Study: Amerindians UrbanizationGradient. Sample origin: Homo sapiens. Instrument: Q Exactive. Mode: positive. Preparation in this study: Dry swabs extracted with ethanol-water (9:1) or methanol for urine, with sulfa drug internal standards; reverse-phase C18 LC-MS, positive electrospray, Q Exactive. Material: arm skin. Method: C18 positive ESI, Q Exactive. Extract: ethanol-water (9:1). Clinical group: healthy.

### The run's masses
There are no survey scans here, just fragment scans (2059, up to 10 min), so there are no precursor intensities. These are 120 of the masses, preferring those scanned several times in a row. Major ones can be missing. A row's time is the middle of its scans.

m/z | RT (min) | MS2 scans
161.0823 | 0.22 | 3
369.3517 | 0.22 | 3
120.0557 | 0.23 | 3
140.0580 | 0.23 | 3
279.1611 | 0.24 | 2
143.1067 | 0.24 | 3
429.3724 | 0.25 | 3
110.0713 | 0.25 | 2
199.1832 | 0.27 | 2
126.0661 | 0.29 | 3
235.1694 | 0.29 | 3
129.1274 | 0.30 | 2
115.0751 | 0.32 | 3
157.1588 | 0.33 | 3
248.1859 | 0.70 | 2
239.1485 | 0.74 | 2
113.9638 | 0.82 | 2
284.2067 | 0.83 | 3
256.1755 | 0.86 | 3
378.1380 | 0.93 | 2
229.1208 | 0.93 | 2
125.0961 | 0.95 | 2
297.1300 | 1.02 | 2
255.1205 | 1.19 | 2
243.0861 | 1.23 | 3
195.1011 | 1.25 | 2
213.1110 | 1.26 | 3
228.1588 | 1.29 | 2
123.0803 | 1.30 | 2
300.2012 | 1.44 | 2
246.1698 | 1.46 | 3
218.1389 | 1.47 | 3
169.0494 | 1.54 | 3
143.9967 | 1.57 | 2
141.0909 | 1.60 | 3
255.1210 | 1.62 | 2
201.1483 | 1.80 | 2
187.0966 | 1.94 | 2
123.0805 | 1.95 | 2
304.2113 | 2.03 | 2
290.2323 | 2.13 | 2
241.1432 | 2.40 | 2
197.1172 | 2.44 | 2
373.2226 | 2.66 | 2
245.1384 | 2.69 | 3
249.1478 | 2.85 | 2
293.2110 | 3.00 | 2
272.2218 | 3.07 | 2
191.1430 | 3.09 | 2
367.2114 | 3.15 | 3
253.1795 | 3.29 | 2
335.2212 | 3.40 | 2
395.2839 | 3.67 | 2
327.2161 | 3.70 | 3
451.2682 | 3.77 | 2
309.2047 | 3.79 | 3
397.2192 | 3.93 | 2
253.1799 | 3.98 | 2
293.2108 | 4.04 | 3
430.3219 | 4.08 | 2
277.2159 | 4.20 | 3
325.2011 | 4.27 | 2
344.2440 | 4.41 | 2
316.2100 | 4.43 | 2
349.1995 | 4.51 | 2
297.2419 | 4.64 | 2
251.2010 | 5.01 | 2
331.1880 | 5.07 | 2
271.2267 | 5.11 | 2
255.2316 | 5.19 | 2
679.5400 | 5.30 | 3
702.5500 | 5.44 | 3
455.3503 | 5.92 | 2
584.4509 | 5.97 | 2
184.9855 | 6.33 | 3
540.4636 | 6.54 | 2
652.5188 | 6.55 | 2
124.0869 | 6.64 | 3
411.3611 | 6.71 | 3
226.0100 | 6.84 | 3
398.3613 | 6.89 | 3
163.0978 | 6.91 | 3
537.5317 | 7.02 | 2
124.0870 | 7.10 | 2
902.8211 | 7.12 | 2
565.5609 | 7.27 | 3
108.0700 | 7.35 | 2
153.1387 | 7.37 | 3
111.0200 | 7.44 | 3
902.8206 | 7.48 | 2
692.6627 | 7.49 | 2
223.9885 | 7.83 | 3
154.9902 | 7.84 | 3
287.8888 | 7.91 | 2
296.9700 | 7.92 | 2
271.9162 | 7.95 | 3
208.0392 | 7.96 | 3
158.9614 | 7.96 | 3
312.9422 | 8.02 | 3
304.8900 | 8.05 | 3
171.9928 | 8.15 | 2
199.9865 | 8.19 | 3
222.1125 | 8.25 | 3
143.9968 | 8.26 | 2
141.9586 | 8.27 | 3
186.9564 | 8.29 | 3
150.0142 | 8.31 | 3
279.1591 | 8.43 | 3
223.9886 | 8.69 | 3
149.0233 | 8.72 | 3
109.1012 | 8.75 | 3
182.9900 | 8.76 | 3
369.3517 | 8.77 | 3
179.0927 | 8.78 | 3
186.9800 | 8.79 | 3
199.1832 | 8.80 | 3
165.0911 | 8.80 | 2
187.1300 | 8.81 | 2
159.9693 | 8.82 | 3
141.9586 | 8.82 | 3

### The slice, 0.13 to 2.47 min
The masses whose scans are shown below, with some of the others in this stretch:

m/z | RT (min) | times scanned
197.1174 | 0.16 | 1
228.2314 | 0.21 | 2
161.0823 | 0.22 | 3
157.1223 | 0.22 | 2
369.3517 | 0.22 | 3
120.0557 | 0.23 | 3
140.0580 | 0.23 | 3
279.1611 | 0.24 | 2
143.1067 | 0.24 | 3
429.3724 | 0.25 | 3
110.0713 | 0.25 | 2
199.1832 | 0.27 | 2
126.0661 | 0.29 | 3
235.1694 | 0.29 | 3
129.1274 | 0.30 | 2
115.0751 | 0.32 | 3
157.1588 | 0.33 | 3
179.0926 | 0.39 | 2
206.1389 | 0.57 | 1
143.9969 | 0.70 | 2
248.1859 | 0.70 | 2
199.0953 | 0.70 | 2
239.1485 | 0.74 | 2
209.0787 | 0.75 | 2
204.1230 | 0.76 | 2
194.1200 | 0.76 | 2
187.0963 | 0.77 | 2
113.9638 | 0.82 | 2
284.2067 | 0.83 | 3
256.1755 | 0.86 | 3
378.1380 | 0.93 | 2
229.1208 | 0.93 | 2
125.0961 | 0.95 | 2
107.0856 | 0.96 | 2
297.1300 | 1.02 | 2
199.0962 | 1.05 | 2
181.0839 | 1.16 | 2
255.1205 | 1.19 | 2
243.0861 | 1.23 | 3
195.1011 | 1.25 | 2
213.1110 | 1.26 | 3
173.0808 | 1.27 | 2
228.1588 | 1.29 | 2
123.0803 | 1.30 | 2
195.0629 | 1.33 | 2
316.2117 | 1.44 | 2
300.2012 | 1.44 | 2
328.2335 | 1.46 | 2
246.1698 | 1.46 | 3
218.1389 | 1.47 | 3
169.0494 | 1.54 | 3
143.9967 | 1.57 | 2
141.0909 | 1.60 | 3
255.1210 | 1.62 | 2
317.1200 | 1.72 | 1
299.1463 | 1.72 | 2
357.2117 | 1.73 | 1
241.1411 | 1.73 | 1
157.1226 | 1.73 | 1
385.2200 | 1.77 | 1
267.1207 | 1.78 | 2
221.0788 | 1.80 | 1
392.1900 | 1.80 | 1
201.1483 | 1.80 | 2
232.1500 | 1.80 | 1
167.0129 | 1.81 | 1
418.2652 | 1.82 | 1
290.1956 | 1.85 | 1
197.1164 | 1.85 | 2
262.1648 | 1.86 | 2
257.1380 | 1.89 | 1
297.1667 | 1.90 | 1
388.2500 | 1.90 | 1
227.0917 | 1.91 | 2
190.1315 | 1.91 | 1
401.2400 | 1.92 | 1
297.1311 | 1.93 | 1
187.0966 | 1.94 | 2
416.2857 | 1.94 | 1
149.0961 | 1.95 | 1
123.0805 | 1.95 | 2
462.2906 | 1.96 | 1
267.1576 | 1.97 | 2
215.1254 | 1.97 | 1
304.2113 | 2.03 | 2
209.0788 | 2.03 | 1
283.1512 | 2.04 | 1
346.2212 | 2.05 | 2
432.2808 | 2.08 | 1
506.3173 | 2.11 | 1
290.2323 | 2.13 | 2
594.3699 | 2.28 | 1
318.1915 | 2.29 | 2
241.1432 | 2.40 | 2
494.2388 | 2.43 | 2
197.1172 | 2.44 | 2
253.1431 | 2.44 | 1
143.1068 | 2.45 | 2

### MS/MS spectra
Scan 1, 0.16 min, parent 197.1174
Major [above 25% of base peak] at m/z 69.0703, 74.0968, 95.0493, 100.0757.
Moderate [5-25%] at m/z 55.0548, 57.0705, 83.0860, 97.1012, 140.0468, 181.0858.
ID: Composition C11H17O3+; not identified further. This scan alone may not settle the call. Confidence 0.93.
Peak assignments: 181.0858: C10H13O3+ (loss of CH4); 140.0468: C7H8O3+•; 97.1012: C7H13+ (loss of C4H4O3); 95.0493: C6H7O+ (loss of C5H10O2); 83.0860: C6H11+ (loss of C5H6O3); 69.0703: C5H9+ (loss of C6H8O3); 57.0705: C4H9+ (loss of C7H8O3); 55.0548: C4H7+ (loss of C7H10O3)
Ranked candidates for C11H16O3 [M+H]+: Loliolide, CC1(C)CC(O)CC2(C)OC(=O)C=C12 (0.16); something else (0.84)

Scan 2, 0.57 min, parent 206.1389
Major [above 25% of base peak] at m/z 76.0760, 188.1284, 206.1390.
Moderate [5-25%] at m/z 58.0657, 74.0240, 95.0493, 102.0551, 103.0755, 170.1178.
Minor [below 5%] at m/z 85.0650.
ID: Neutral formula C9H19NO4 ([M+H]+); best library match Dexpanthenol, SMILES CC(C)(CO)C(O)C(=O)NCCCO. Stereochemistry is not determined.
Peak assignments: 206.1390: C9H20NO4+ precursor; 188.1284: C9H18NO3+ (loss of H2O); 170.1178: C9H16NO2+ (loss of 2 H2O); 103.0755: C5H11O2+ (piece *C(O)C(C)(C)CO); 102.0551: C4H8NO2+ (piece *C(=O)NCCCO); 95.0493: C6H7O+; 85.0650: C5H9O+ (loss of C4H11NO3); 76.0760: C3H10NO+ (loss of C6H10O3); 74.0240: C2H4NO2+ (loss of C7H16O2); 58.0657: C3H8N+ (loss of C6H12O4)

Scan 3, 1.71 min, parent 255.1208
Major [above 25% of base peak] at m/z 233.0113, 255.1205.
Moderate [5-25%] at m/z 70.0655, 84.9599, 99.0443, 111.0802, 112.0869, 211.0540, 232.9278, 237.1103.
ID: Neutral losses: H2O to 237.1103. By mass alone: 112.0869 C5H10N3+, 70.0655 C4H8N+.

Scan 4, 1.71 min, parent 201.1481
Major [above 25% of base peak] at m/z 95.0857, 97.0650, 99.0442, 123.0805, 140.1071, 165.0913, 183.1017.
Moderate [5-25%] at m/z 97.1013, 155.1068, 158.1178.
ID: Likely formula C11H20O3 ([M+H]+, ion C11H21O3+). Confidence 0.83.
Peak assignments: 155.1068: C9H15O2+ (loss of C2H6O); 99.0442: C5H7O2+ (loss of C6H14O); 97.1013: C7H13+ (loss of C4H8O3); 97.0650: C6H9O+ (loss of C5H12O2); 95.0857: C7H11+ (loss of C4H10O3)

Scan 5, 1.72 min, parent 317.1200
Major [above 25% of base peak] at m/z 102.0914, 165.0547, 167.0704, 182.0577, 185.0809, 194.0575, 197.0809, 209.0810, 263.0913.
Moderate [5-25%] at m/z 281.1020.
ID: Ion formula probably C12H22NaO8+. This scan alone may not settle the call. Confidence 0.52.
Peak assignments: 209.0810: C11H13O4+; 197.0809: C10H13O4+; 194.0575: C10H10O4+•; 185.0809: C9H13O4+; 182.0577: C9H10O4+•; 167.0704: C9H11O3+; 165.0547: C9H9O3+

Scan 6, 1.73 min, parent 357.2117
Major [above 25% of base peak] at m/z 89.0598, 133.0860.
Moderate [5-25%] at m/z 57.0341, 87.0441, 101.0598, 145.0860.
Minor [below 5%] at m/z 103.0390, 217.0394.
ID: Likely formula C15H32O9 ([M+H]+, ion C15H33O9+). Confidence 0.98.
Peak assignments: 145.0860: C7H13O3+; 103.0390: C4H7O3+; 101.0598: C5H9O2+; 89.0598: C4H9O2+; 87.0441: C4H7O2+; 57.0341: C3H5O+
Ranked candidates for C15H32O9 [M+H]+: 1,3-bis[2-[2-(2-hydroxyethoxy)ethoxy]ethoxy]propan-2-ol, OCCOCCOCCOCC(O)COCCOCCOCCO (0.10); OCCOCCOCCOCCOCC(O)COCCOCCO (in silico) (0.07); something else (0.83)

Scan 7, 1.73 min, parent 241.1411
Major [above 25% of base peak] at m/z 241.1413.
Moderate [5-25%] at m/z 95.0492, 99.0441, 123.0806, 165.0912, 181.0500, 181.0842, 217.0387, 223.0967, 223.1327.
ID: Likely formula C11H22O4 ([M+Na]+, ion C11H22NaO4+). Another ion of the same compound would help confirm this. Confidence 0.75.
Peak assignments: 241.1413: C11H22NaO4+ precursor; 181.0842: C8H14NaO3+ (loss of C3H8O); 99.0441: C5H7O2+; 95.0492: C6H7O+

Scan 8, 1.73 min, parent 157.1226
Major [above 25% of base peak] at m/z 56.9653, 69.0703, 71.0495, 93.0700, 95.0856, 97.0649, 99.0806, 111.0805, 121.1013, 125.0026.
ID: Likely formula C9H16O2 ([M+H]+, ion C9H17O2+). Confidence 0.94.
Peak assignments: 111.0805: C7H11O+ (loss of C2H6O); 99.0806: C6H11O+ (loss of C3H6O); 97.0649: C6H9O+ (loss of C3H8O); 95.0856: C7H11+ (loss of C2H6O2); 93.0700: C7H9+; 71.0495: C4H7O+ (loss of C5H10O); 69.0703: C5H9+ (loss of C4H8O2)

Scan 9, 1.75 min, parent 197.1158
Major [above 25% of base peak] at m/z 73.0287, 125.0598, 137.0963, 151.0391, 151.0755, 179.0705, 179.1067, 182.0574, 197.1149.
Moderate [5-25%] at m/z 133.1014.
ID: By mass alone: 73.0287 C3H5O2+.

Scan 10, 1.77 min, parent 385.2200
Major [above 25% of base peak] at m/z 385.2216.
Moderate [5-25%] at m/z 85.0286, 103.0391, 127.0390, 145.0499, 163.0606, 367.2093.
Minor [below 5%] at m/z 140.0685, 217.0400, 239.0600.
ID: Formula candidates: C18H34NaO7+ 0.63. Top candidate: [M+Na]+ of C18H34O7. If C18H34NaO7+: fragment formulas: 367.2093 C18H32NaO6+, 163.0606 C6H11O5+, 145.0499 C6H9O4+, 127.0390 C6H7O3+, 103.0391 C4H7O3+, 85.0286 C4H5O2+. Neutral losses: H2O to 367.2093.

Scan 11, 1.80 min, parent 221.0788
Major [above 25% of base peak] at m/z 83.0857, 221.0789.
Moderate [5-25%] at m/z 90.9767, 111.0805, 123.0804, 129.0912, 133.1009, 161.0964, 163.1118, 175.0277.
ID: Likely formula C10H14O4 ([M+Na]+, ion C10H14NaO4+). Another ion of the same compound would help confirm this. Confidence 0.78.
Peak assignments: 221.0789: C10H14NaO4+ precursor; 129.0912: C7H13O2+ (loss of C3HNaO2); 111.0805: C7H11O+ (loss of C3H3NaO3); 83.0857: C6H11+ (loss of C4H3NaO4)

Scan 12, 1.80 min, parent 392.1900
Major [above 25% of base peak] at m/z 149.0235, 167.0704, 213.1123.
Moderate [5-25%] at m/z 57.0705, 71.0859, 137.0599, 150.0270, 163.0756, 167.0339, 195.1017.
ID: Tentatively Dihydrosyringin, COc1cc(CCCO)cc(OC)c1OC1OC(CO)C(O)C(O)C1O or a related isomer (C17H26O9, [M+NH4]+). Confidence 0.52.
Peak assignments: 213.1123: C11H17O4+ (loss of C6H13NO5); 195.1017: C11H15O3+ (loss of C6H15NO6); 167.0704: C9H11O3+; 167.0339: C8H7O4+; 163.0756: C10H11O2+; 149.0235: C8H5O3+; 137.0599: C8H9O2+; 71.0859: C5H11+; 57.0705: C4H9+
Ranked candidates for C17H26O9 [M+NH4]+: Dihydrosyringin, COc1cc(CCCO)cc(OC)c1OC1OC(CO)C(O)C(O)C1O (0.34); something else (0.66)

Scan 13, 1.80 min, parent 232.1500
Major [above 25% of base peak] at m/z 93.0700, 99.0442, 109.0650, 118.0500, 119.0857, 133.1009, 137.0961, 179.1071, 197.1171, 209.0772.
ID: Unassigned.

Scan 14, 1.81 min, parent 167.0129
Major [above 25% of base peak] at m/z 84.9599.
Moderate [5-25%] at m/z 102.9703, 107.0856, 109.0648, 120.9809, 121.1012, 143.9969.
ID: Reads as inorganic or metal-containing ion. Confidence 0.80.

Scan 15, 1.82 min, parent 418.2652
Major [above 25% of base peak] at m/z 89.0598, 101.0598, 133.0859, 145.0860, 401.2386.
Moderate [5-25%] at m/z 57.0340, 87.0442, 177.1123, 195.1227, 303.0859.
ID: Likely formula C17H36O10 ([M+NH4]+, ion C17H40NO10+). Confidence 0.99.
Peak assignments: 401.2386: C17H37O10+ (loss of NH3); 195.1227: C8H19O5+; 177.1123: C8H17O4+; 145.0860: C7H13O3+; 101.0598: C5H9O2+; 89.0598: C4H9O2+; 87.0442: C4H7O2+; 57.0340: C3H5O+
Ranked candidates for C17H36O10 [M+NH4]+: OCCOCCOCCOCCOCCOCC(O)COCCOCCO (in silico) (0.08); OCCOCCOCCOCCOCC(O)COCCOCCOCCO (in silico) (0.07); something else (0.85)

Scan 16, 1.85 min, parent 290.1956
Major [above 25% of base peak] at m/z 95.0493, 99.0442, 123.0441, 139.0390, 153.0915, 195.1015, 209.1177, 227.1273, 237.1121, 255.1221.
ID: Ion formula probably C14H28NO5+. This scan alone may not settle the call. Confidence 0.77.
Peak assignments: 227.1273: C12H19O4+; 209.1177: C12H17O3+; 195.1015: C11H15O3+; 153.0915: C9H13O2+; 139.0390: C7H7O3+; 123.0441: C7H7O2+; 99.0442: C5H7O2+ (loss of C9H21NO3); 95.0493: C6H7O+

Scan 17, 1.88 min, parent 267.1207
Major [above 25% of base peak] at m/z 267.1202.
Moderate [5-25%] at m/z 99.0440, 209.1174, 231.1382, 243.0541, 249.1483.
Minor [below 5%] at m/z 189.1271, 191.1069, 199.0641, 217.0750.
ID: Likely formula C12H20O5 ([M+Na]+, ion C12H20NaO5+). Confidence 0.84.
Peak assignments: 267.1202: C12H20NaO5+ precursor; 209.1174: C12H17O3+; 191.1069: C12H15O2+; 99.0440: C5H7O2+ (loss of C7H13NaO3)

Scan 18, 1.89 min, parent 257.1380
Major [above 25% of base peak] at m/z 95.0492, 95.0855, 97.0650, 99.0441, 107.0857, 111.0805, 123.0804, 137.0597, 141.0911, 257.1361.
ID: Ion formula probably C13H21O5+. This scan alone may not settle the call. Confidence 0.79.
Peak assignments: 257.1361: C13H21O5+ precursor; 141.0911: C8H13O2+ (loss of C5H8O3); 137.0597: C8H9O2+ (loss of C5H12O3); 111.0805: C7H11O+ (loss of C6H10O4); 107.0857: C8H11+ (loss of C5H10O5); 99.0441: C5H7O2+ (loss of C8H14O3); 97.0650: C6H9O+ (loss of C7H12O4); 95.0855: C7H11+ (loss of C6H10O5); 95.0492: C6H7O+ (loss of C7H14O4)

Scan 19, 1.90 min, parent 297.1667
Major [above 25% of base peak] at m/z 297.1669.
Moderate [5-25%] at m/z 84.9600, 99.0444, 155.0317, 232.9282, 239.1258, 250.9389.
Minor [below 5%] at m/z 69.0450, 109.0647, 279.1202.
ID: Reads as inorganic or metal-containing ion. This scan alone may not settle the call. Confidence 0.77.

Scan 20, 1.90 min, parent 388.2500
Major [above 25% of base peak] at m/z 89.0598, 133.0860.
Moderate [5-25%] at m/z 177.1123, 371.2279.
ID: Formula candidates: C20H38NO4S+ 0.14. By mass alone: 89.0598 C4H9O2+.

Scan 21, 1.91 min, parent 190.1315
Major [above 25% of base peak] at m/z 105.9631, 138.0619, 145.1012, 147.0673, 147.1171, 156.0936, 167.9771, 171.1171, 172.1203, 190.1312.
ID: Unknown.

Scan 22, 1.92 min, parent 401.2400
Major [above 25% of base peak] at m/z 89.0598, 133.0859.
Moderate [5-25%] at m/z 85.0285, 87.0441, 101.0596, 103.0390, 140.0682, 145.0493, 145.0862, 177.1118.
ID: Likely formula C17H36O10 ([M+H]+, ion C17H37O10+). Confidence 0.97.
Peak assignments: 177.1118: C8H17O4+; 145.0862: C7H13O3+; 145.0493: C6H9O4+; 103.0390: C4H7O3+; 101.0596: C5H9O2+; 89.0598: C4H9O2+; 87.0441: C4H7O2+; 85.0285: C4H5O2+
Ranked candidates for C17H36O10 [M+H]+: OCCOCCOCCOCCOCC(O)COCCOCCOCCO (in silico) (0.08); OCCOCCOCCOCCOCC(CO)OCCOCCOCCO (in silico) (0.03); something else (0.89)

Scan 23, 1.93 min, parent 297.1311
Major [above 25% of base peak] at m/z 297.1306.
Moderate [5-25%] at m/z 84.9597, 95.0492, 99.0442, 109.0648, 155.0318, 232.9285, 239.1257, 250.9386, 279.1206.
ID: Ion formula probably C13H22NaO6+. Confidence 0.63.
Peak assignments: 297.1306: C13H22NaO6+ precursor; 279.1206: C13H20NaO5+ (loss of H2O); 239.1257: C11H20NaO4+ (loss of C2H2O2); 155.0318: C5H8NaO4+ (loss of C8H14O2); 109.0648: C7H9O+ (loss of C6H13NaO5); 99.0442: C5H7O2+ (loss of C8H15NaO4); 95.0492: C6H7O+

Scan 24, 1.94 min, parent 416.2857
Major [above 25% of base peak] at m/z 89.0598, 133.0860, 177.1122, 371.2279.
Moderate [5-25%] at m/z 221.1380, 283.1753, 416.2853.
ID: Likely formula C18H38O9 ([M+NH4]+, ion C18H42NO9+). Confidence 0.84.
Peak assignments: 416.2853: C18H42NO9+ precursor; 371.2279: C16H35O9+ (loss of C2H7N); 283.1753: C12H27O7+ (loss of C6H15NO2); 221.1380: C10H21O5+; 177.1122: C8H17O4+; 89.0598: C4H9O2+
Ranked candidates for C18H38O9 [M+NH4]+: 3,6,9,12,15,18,21,24-octaoxahexacosan-1-ol, CCOCCOCCOCCOCCOCCOCCOCCOCCO (0.41); something else (0.59)

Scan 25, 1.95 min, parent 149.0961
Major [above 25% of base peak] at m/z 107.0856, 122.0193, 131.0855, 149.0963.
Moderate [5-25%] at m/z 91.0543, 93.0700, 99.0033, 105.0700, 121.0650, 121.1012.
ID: Composition C10H13O+; not identified further. Confidence 1.00.
Peak assignments: 149.0963: C10H13O+ precursor; 131.0855: C10H11+ (loss of H2O); 121.0650: C8H9O+ (loss of C2H4); 107.0856: C8H11+ (loss of C2H2O); 105.0700: C8H9+ (loss of C2H4O); 93.0700: C7H9+ (loss of C3H4O); 91.0543: C7H7+ (loss of C3H6O)

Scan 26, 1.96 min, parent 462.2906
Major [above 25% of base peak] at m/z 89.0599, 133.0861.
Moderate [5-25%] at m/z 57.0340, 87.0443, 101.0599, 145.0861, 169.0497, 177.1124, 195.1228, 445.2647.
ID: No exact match. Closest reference: undecaethylene glycol, OCCOCCOCCOCCOCCOCCOCCOCCOCCOCCOCCO ([M+NH4]+ 520.3328), shifted by -58.0419 (-C3H6O). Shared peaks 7, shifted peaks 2. That gives C19H40O11 ([M+NH4]+). The link is tentative.
Peak assignments: 445.2647: C19H41O11+ (loss of NH3); 177.1124: C8H17O4+; 89.0599: C4H9O2+; 87.0443: C4H7O2+

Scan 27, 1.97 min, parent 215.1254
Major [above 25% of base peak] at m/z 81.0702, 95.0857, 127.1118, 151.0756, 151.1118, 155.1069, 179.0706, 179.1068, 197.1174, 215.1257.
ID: No confident match or formula.

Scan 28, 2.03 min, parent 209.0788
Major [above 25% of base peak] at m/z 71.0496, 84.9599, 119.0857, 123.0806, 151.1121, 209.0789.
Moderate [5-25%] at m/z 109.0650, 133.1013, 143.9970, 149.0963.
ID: Ion formula probably C9H14NaO4+. Confidence 0.56.
Peak assignments: 209.0789: C9H14NaO4+ precursor; 109.0650: C7H9O+ (loss of C2H5NaO3); 71.0496: C4H7O+ (loss of C5H7NaO3)

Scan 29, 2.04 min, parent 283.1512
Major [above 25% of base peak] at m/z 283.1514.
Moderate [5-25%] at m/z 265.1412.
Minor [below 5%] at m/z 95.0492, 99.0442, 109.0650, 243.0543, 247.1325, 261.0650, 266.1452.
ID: Likely formula C13H24O5 ([M+Na]+, ion C13H24NaO5+). Confidence 0.79.
Peak assignments: 283.1514: C13H24NaO5+ precursor; 265.1412: C13H22NaO4+ (loss of H2O); 109.0650: C7H9O+; 99.0442: C5H7O2+ (loss of C8H17NaO3); 95.0492: C6H7O+

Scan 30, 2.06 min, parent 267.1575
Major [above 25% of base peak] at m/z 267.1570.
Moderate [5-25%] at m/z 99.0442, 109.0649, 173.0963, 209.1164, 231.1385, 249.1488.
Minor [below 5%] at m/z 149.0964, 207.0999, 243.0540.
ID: Formula candidates: C15H23O4+ 0.74. If C15H23O4+: fragments: 249.1488 C15H21O3+, 231.1385 C15H19O2+, 209.1164 C12H17O3+, 173.0963 C12H13O+, 149.0964 C10H13O+, 109.0649 C7H9O+, 99.0442 C5H7O2+.

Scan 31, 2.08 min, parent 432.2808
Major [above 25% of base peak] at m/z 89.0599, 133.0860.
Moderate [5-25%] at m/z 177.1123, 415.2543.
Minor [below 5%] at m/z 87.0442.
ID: [M+NH4]+ of C18H38O10, probably Nonaethylene glycol, OCCOCCOCCOCCOCCOCCOCCOCCOCCO. Confidence 0.88.
Peak assignments: 415.2543: C18H39O10+ (loss of NH3); 177.1123: C8H17O4+ (piece *CCOCCOCCOCCO); 89.0599: C4H9O2+ (piece *CCOCCO); 87.0442: C4H7O2+
Ranked candidates for C18H38O10 [M+NH4]+: Nonaethylene glycol, OCCOCCOCCOCCOCCOCCOCCOCCOCCO (0.88); something else (0.12)

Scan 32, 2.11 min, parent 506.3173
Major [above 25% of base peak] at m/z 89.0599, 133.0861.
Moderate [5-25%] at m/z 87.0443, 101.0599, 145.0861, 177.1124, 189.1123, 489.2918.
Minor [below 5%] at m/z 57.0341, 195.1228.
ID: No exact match. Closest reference: undecaethylene glycol, OCCOCCOCCOCCOCCOCCOCCOCCOCCOCCOCCO ([M+NH4]+ 520.3328), shifted by -14.0157 (-CH2). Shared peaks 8, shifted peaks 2. Likely C21H44O12, observed as [M+NH4]+. Reads as one CH2 fewer (demethylated form or lower homolog). The link is tentative.
Peak assignments: 489.2918: C21H45O12+ (loss of NH3); 177.1124: C8H17O4+; 89.0599: C4H9O2+; 87.0443: C4H7O2+

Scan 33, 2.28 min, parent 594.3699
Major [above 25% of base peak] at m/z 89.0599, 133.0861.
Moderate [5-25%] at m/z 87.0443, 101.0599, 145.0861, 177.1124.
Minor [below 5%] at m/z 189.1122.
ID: Level 3: related to the [M+NH4]+ ion of dodecaethylene glycol, OCCOCCOCCOCCOCCOCCOCCOCCOCCOCCOCCOCCO, with +CH2O (+30.0106 Da). 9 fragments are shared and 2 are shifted. That gives C25H52O14 ([M+NH4]+). The formula is firmer than the structure.
Peak assignments: 177.1124: C8H17O4+; 89.0599: C4H9O2+; 87.0443: C4H7O2+

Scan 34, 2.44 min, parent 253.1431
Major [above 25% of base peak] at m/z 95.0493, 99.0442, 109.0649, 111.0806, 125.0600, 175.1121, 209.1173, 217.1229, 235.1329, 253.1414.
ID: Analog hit: artemisinin | CC1CCC2C(C)C(=O)OC3OC4(C)CCC1C32OO4 | [M+H-H2O]+ | delta -12.0000 | -C. (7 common, 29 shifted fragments) That gives C14H21O4+. The scaffold is a hypothesis.
Peak assignments: 253.1414: C14H21O4+ precursor; 235.1329: C14H19O3+ (loss of H2O); 217.1229: C14H17O2+ (loss of 2 H2O); 175.1121: C12H15O+ (loss of C2H6O3); 125.0600: C7H9O2+ (loss of C7H12O2); 111.0806: C7H11O+ (loss of C7H10O3); 109.0649: C7H9O+ (loss of C7H12O3); 99.0442: C5H7O2+ (loss of C9H14O2); 95.0493: C6H7O+ (loss of C8H14O3)

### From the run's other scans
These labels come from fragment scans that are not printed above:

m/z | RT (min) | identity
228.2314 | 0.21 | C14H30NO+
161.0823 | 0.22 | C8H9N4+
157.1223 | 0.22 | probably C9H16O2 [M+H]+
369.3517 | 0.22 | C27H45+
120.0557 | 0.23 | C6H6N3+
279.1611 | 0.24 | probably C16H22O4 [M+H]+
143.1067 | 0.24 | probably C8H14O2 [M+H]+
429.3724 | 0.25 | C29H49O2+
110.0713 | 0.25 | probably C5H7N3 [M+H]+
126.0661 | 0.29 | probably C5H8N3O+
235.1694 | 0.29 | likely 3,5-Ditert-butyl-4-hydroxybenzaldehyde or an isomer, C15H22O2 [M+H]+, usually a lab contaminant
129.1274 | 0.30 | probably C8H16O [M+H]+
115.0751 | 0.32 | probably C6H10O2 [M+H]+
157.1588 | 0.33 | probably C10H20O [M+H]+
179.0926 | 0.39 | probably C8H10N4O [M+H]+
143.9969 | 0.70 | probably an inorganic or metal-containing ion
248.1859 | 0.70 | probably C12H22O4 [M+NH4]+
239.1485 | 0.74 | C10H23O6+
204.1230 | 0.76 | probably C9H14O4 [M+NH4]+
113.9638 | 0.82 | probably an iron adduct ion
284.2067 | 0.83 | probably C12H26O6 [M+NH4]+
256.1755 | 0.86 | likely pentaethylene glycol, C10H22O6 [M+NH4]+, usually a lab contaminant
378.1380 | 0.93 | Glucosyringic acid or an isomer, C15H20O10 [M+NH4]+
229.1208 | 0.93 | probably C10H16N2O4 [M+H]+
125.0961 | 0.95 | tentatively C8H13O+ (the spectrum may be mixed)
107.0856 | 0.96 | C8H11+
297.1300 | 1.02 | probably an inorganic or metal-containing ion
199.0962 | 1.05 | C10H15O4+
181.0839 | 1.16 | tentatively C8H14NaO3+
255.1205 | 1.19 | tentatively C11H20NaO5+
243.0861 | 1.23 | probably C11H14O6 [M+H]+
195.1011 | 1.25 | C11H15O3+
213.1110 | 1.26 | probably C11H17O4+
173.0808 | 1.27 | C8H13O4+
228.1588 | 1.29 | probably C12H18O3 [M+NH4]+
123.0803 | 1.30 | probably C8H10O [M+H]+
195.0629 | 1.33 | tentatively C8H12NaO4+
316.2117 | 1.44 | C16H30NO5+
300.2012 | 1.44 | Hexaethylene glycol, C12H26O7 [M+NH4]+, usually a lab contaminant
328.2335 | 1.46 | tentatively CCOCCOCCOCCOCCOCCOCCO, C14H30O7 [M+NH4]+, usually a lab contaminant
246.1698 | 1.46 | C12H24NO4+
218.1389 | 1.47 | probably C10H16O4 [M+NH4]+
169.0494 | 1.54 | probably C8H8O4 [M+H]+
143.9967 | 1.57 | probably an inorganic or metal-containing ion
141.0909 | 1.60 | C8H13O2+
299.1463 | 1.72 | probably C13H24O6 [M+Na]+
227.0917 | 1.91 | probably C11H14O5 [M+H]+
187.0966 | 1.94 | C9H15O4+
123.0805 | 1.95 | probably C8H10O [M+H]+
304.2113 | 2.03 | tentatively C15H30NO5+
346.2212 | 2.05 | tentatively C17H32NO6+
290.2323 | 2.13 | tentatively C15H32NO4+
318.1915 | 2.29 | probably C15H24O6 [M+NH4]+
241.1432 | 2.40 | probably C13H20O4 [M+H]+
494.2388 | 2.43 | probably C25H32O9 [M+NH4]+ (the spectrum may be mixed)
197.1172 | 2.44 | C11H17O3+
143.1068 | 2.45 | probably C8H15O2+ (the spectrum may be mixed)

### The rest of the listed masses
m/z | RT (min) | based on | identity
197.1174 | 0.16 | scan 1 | probably C11H17O3+
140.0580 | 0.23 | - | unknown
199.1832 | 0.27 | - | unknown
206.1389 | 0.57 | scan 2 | putatively Dexpanthenol, C9H19NO4 [M+H]+
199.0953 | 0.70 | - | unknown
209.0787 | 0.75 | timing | probably [M+Na]+ of the molecule that gives 204.1230 (C9H14O4)
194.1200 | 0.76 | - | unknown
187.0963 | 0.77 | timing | probably [M+H]+ of the molecule that gives 204.1230 (C9H14O4)
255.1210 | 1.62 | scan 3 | unknown
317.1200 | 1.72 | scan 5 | tentatively C12H22NaO8+
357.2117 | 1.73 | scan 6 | probably C15H32O9 [M+H]+
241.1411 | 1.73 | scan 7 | probably C11H22O4 [M+Na]+
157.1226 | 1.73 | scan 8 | probably C9H16O2 [M+H]+
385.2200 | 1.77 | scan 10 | unknown
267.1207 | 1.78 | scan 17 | probably C12H20O5 [M+Na]+
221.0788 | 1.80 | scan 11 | probably C10H14O4 [M+Na]+
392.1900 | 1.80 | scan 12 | tentatively Dihydrosyringin or an isomer, C17H26O9 [M+NH4]+
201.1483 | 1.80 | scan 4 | probably C11H20O3 [M+H]+
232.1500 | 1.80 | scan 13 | unknown
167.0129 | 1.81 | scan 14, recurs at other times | probably an inorganic or metal-containing ion (perhaps background, or a peak's tail)
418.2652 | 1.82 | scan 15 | probably C17H36O10 [M+NH4]+
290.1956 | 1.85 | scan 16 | tentatively C14H28NO5+
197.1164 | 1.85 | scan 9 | unknown
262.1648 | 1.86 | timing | probably [M+NH4]+ of the molecule that gives 267.1207 (C12H20O5)
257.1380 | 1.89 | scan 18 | tentatively C13H21O5+
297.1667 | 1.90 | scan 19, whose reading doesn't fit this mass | unknown
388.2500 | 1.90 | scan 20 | unknown
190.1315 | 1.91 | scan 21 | unknown
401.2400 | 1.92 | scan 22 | probably C17H36O10 [M+H]+
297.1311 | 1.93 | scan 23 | tentatively C13H22NaO6+
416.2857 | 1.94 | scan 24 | probably C18H38O9 [M+NH4]+
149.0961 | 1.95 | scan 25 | C10H13O+
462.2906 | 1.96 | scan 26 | probably C19H40O11 [M+NH4]+
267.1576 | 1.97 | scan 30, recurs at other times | unknown (perhaps background, or a peak's tail)
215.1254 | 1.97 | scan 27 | unknown
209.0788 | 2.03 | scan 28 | tentatively C9H14NaO4+
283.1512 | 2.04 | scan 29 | probably C13H24O5 [M+Na]+
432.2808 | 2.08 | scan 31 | likely Nonaethylene glycol, C18H38O10 [M+NH4]+, usually a lab contaminant
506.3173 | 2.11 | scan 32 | probably C21H44O12 [M+NH4]+
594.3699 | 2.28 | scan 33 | probably C25H52O14 [M+NH4]+
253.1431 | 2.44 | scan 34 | C14H21O4+

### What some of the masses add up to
- At 0.76 min, 3 masses probably come from one molecule, C9H14O4: 204.1230 [M+NH4]+, 187.0963 [M+H]+ and 209.0787 [M+Na]+.
- At 1.78 min, 2 masses probably come from one molecule, C12H20O5: 267.1207 [M+Na]+ and 262.1648 [M+NH4]+.